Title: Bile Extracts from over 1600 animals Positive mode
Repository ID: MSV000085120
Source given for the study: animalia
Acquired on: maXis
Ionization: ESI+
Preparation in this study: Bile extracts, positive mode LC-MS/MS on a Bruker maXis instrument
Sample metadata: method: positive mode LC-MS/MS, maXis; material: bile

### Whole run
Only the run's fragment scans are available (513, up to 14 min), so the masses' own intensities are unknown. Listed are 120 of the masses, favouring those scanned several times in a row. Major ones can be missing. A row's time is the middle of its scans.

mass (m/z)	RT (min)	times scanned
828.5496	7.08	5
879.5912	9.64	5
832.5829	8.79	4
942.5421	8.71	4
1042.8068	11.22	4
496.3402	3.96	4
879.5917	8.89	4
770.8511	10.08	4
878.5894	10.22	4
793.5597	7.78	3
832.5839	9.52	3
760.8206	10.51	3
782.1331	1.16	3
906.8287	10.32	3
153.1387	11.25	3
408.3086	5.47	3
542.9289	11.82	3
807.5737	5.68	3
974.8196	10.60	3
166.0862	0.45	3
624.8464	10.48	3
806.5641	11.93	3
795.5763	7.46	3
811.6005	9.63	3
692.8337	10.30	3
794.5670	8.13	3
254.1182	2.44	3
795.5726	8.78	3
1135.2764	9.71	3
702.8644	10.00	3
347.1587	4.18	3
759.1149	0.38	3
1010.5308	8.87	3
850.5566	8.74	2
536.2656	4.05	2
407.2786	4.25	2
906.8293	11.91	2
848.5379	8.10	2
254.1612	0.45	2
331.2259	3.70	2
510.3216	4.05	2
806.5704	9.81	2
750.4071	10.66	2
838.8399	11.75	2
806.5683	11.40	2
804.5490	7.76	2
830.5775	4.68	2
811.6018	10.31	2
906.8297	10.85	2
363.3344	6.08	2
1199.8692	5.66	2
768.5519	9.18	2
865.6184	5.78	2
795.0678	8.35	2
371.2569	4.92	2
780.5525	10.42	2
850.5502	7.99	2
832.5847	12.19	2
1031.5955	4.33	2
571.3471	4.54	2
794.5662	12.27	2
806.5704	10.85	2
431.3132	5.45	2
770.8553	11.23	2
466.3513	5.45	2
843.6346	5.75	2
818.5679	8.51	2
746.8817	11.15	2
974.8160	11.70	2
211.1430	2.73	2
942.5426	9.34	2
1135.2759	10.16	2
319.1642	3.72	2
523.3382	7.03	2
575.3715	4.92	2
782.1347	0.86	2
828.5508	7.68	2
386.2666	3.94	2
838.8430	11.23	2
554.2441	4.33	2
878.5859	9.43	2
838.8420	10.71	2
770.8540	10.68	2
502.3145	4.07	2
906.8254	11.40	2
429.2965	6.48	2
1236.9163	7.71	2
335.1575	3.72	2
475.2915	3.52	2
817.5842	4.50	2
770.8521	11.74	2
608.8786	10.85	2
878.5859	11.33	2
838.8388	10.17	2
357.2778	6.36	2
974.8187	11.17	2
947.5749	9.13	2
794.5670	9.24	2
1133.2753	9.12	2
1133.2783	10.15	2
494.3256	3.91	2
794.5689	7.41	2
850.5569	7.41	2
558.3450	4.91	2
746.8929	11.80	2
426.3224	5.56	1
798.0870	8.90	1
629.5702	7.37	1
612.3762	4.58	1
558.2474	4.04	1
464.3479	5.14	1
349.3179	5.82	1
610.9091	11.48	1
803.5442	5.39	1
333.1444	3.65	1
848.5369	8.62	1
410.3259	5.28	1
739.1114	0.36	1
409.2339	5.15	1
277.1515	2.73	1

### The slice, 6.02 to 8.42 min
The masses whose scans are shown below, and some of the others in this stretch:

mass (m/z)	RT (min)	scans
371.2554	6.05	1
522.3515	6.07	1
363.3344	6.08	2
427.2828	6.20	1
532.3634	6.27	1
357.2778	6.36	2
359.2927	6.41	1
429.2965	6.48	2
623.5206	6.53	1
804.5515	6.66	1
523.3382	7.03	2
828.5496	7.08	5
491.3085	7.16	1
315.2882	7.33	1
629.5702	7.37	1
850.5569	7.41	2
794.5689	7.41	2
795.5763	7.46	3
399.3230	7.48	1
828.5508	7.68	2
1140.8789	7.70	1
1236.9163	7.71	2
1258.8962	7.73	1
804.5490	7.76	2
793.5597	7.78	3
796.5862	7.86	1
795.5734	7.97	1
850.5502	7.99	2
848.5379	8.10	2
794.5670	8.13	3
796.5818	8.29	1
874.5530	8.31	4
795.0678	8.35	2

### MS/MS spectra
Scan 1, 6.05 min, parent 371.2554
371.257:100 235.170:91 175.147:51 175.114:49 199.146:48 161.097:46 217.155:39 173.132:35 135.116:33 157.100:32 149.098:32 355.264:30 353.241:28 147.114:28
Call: [M+H]+ of C24H34O3, probably 3-oxochola-4,6-dien-24-oate, CC(CCC(=O)O)C1CCC2C3C=CC4=CC(=O)CCC4(C)C3CCC12C.

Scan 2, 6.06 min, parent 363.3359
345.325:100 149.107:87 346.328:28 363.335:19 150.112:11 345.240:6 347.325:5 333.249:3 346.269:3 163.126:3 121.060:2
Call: Losses from the precursor: H2O to 345.325. Tentative formulas, best first: C23H43N2O+ 0.89. Top candidate: [M+H]+ of C23H42N2O. Under C23H43N2O+: assigned ions: 345.325 C23H41N2+, 149.107 C9H13N2+. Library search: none.

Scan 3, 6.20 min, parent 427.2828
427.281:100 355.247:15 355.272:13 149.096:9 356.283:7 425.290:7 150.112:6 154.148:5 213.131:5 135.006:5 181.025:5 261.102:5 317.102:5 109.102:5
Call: Composition C25H40NaO4+; not identified further. This ion alone may not settle the call.

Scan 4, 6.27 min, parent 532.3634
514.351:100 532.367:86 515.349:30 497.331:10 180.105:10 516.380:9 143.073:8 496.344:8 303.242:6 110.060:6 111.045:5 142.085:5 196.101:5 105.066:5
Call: Losses from the precursor: H2O to 514.351. Fragments with one fitting formula: 111.045 C6H7O2+. Formula: undetermined. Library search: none.

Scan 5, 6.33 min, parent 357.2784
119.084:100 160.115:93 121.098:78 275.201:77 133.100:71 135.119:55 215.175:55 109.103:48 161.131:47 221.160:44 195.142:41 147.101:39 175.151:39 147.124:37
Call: Composition C24H37O2+; not identified further.

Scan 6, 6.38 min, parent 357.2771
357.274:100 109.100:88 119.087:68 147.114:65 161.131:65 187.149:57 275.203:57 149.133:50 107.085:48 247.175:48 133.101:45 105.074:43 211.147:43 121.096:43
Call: Composition C24H37O2+; not identified further.

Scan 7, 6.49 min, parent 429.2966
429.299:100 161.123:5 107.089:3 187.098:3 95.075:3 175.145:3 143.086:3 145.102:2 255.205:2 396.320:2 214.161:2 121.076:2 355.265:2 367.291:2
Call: Tentative composition C27H41O4+. This scan alone may not settle the call.

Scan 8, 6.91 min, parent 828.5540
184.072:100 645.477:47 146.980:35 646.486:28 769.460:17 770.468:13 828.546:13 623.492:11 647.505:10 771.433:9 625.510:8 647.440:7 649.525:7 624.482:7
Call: Likely the lipid PC 40:9 (C48H78NO8P, [M+H]+). (p = 0.83).
Fragment ions: m/z 828.546 C48H79NO8P+ precursor; m/z 770.468 C44H69NO8P+ loss of C4H10; m/z 184.072 C5H15NO4P+

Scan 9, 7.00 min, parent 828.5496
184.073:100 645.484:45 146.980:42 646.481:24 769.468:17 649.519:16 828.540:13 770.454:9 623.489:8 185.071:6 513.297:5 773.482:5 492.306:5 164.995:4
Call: Tentative composition C46H80NNaO8P+. (p = 0.89) Likely class: Glycerophospholipids.

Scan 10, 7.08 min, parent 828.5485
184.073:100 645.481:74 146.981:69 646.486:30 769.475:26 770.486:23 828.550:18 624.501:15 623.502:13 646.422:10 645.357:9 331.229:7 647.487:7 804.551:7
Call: Tentative composition C46H80NNaO8P+. (p = 0.89). Likely class: Glycerophospholipids.
Fragment ions: m/z 828.550 C46H80NNaO8P+ precursor; m/z 769.475 C43H71NaO8P+ loss of C3H9N; m/z 645.357 C34H55NaO8P+; m/z 146.981 C2H5NaO4P+

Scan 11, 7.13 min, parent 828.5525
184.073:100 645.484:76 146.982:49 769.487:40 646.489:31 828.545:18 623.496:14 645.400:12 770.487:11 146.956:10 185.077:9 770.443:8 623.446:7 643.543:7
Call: Composition C46H80NNaO8P+; not identified further. (p = 0.94). Likely class: Glycerophospholipids. This scan alone may not settle the call.
Fragment ions: m/z 828.545 C46H80NNaO8P+ precursor; m/z 146.982 C2H5NaO4P+

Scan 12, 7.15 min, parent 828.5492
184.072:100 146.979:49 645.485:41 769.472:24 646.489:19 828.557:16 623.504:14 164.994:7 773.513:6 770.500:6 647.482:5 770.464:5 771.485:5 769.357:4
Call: Tentative composition C46H80NNaO8P+. (p = 0.66).
Fragment ions: m/z 828.557 C46H80NNaO8P+ precursor; m/z 771.485 C43H73NaO8P+ loss of C3H7N; m/z 769.472 C43H71NaO8P+ loss of C3H9N

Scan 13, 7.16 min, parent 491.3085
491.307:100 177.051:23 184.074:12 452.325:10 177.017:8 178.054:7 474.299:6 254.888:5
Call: Tentative formulas, best first: C23H49NaO7P+ 0.10. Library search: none.

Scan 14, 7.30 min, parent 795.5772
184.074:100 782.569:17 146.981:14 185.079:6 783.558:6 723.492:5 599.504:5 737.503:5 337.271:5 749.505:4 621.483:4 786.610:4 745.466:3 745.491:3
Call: Tentative composition C45H81NO8P+.

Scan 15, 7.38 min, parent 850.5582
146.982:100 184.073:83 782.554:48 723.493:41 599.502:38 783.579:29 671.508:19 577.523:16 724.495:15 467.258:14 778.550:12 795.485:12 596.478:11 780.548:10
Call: Tentative composition C45H82NNaO10P+. This ion alone may not settle the call. (p = 0.58).
Fragment ions: m/z 577.523 C37H69O4+; m/z 146.982 C2H5NaO4P+

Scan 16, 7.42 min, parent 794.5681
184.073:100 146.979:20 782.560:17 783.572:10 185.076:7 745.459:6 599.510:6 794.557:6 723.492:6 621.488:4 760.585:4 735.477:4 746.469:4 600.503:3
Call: Tentative composition C45H81NO8P+.
Fragment ions: m/z 723.492 C41H72O8P+ loss of C4H9N; m/z 621.488 C34H70O7P+; m/z 184.073 C5H15NO4P+

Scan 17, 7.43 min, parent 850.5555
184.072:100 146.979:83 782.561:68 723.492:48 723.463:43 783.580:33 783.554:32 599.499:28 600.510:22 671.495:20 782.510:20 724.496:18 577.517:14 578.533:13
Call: Tentative composition C45H82NNaO10P+. This ion alone may not settle the call. (p = 0.58).
Fragment ions: m/z 723.463 C40H68O9P+; m/z 578.533 C40H68NO+

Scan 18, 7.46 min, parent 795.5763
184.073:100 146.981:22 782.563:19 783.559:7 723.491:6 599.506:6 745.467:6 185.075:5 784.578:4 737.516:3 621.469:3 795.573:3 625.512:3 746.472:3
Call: Tentative composition C45H81NO8P+.

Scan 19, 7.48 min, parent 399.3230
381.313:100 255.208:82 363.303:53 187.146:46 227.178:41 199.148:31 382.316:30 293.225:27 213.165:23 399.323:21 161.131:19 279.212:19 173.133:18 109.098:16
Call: Tentative composition C27H43O2+. (p = 0.84). Likely class: Steroids and steroid derivatives.
Possible structures (probability): Tacalcitol, C=C1C(=CC=C2CCCC3(C)C2CCC3C(C)CCC(O)C(C)C)CC(O)CC1O as [M+H-H2O]+ 0.09; CC(C)C(=O)C=CC(C)C1CCC2C3CC=C4CCC(O)CC4(C)C3CCC12C as [M+H]+ 0.03; other 0.88
Fragment ions: m/z 399.323 C27H43O2+ precursor; m/z 381.313 C27H41O+ loss of H2O; m/z 363.303 C27H39+ loss of 2 H2O; m/z 255.208 C19H27+; m/z 227.178 C17H23+; m/z 213.165 C16H21+; m/z 199.148 C15H19+; m/z 187.146 C14H19+; m/z 173.133 C13H17+; m/z 161.131 C12H17+

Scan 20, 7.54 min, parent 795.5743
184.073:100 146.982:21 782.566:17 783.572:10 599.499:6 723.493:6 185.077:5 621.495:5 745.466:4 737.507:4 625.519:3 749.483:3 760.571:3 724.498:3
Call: Tentative composition C45H81NO8P+.

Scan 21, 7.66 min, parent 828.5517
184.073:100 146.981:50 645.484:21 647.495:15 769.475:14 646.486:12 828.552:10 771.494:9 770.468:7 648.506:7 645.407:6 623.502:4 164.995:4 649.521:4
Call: Tentative composition C46H80NNaO8P+. (p = 0.63). Likely class: Glycerophospholipids.
Fragment ions: m/z 828.552 C46H80NNaO8P+ precursor; m/z 771.494 C43H73NaO8P+ loss of C3H7N; m/z 770.468 C42H70NNaO8P+ loss of C4H10; m/z 769.475 C43H71NaO8P+ loss of C3H9N; m/z 146.981 C2H5NaO4P+

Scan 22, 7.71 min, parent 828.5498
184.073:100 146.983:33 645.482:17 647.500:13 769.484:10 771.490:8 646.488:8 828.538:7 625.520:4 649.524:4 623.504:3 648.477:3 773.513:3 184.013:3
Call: Ion C48H79NO8P+, likely [M+H]+ of C48H78NO8P; structure open. (p = 0.84). Likely class: Glycerophospholipids.
Fragment ions: m/z 771.490 C45H72O8P+ loss of C3H7N; m/z 769.484 C45H70O8P+ loss of C3H9N; m/z 184.073 C5H15NO4P+; m/z 146.983 C4H4O4P+

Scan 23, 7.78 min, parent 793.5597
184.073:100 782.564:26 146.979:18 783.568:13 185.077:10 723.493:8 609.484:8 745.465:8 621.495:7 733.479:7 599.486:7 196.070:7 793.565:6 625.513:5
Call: Tentative composition C45H79NO8P+.

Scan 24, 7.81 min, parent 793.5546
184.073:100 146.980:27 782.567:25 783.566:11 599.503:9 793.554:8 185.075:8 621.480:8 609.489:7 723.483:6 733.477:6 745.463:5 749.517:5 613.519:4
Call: Tentative composition C45H79NO8P+.

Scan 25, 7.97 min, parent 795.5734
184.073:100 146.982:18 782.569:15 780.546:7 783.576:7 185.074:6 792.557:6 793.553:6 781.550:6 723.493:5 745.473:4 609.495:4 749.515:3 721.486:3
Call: Tentatively the lipid SM 38:2;O2 (C43H85N2O6P, [M+K]+). (p = 0.55)

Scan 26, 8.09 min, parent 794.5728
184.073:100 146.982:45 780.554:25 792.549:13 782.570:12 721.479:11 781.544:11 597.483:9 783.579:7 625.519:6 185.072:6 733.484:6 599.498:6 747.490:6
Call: Ion C45H81NO8P+, likely [M+H]+ of C45H80NO8P; structure open. (p = 0.89). Likely class: Glycerophospholipids. This scan alone may not settle the call.
Fragment ions: m/z 780.554 C44H79NO8P+ loss of CH2; m/z 721.479 C41H70O8P+ loss of C4H11N; m/z 184.073 C5H15NO4P+

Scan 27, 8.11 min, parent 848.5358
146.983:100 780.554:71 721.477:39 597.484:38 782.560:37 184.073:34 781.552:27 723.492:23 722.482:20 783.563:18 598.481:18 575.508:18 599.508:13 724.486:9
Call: Tentative composition C45H80NNaO10P+. This ion alone may not settle the call. (p = 0.70).
Fragment ions: m/z 599.508 C34H73NaO4P+; m/z 575.508 C37H67O4+; m/z 146.983 C4H4O4P+

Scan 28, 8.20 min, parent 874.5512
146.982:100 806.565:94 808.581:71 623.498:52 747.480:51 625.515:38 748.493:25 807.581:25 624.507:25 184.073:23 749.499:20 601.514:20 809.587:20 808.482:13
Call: Tentative composition C47H82NNaO10P+. This ion alone may not settle the call. (p = 0.68)

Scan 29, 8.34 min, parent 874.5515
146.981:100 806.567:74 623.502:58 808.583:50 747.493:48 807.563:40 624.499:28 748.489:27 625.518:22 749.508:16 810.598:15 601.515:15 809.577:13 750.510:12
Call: Tentative composition C47H82NNaO10P+. This ion alone may not settle the call. (p = 0.60).
Fragment ions: m/z 146.981 C2H5NaO4P+

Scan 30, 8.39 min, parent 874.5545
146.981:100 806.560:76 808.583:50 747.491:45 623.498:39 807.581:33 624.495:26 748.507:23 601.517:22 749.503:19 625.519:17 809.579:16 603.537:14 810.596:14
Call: Tentative composition C47H82NNaO10P+. This ion alone may not settle the call. (p = 0.66).
Fragment ions: m/z 603.537 C39H71O4+; m/z 146.981 C2H5NaO4P+

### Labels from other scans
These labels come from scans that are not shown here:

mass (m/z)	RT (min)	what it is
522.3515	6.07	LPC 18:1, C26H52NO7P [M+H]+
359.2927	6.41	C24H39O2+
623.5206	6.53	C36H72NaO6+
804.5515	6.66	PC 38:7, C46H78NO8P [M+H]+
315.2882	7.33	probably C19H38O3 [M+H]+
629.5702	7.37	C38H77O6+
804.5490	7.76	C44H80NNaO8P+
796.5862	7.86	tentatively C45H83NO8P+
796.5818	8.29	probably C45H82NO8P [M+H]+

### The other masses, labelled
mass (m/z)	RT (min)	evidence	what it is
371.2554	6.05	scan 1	likely 3-oxochola-4,6-dien-24-oate, C24H34O3 [M+H]+
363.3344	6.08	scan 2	unknown
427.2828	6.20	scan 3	probably C25H40NaO4+
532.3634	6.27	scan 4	unknown
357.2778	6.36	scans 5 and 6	probably C24H37O2+
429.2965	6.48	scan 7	tentatively C27H41O4+
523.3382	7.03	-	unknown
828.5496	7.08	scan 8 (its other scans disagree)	likely PC 40:9, C48H78NO8P [M+H]+
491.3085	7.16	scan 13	unknown
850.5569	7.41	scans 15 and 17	tentatively C45H82NNaO10P+
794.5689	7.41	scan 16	tentatively C45H81NO8P+
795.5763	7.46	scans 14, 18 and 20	perhaps an isotope peak of C45H81NO8P+
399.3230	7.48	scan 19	tentatively C27H43O2+
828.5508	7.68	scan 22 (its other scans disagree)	probably C48H78NO8P [M+H]+
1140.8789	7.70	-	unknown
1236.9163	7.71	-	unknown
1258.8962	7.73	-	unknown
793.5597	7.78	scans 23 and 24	perhaps an isotope peak of C45H79NO8P+
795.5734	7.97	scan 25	tentatively SM 38:2;O2, C43H85N2O6P [M+K]+
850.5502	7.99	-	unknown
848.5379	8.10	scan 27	tentatively C45H80NNaO10P+
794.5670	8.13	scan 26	probably C45H80NO8P [M+H]+
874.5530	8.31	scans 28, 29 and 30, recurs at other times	tentatively C47H82NNaO10P+ (perhaps background, or a peak's tail)
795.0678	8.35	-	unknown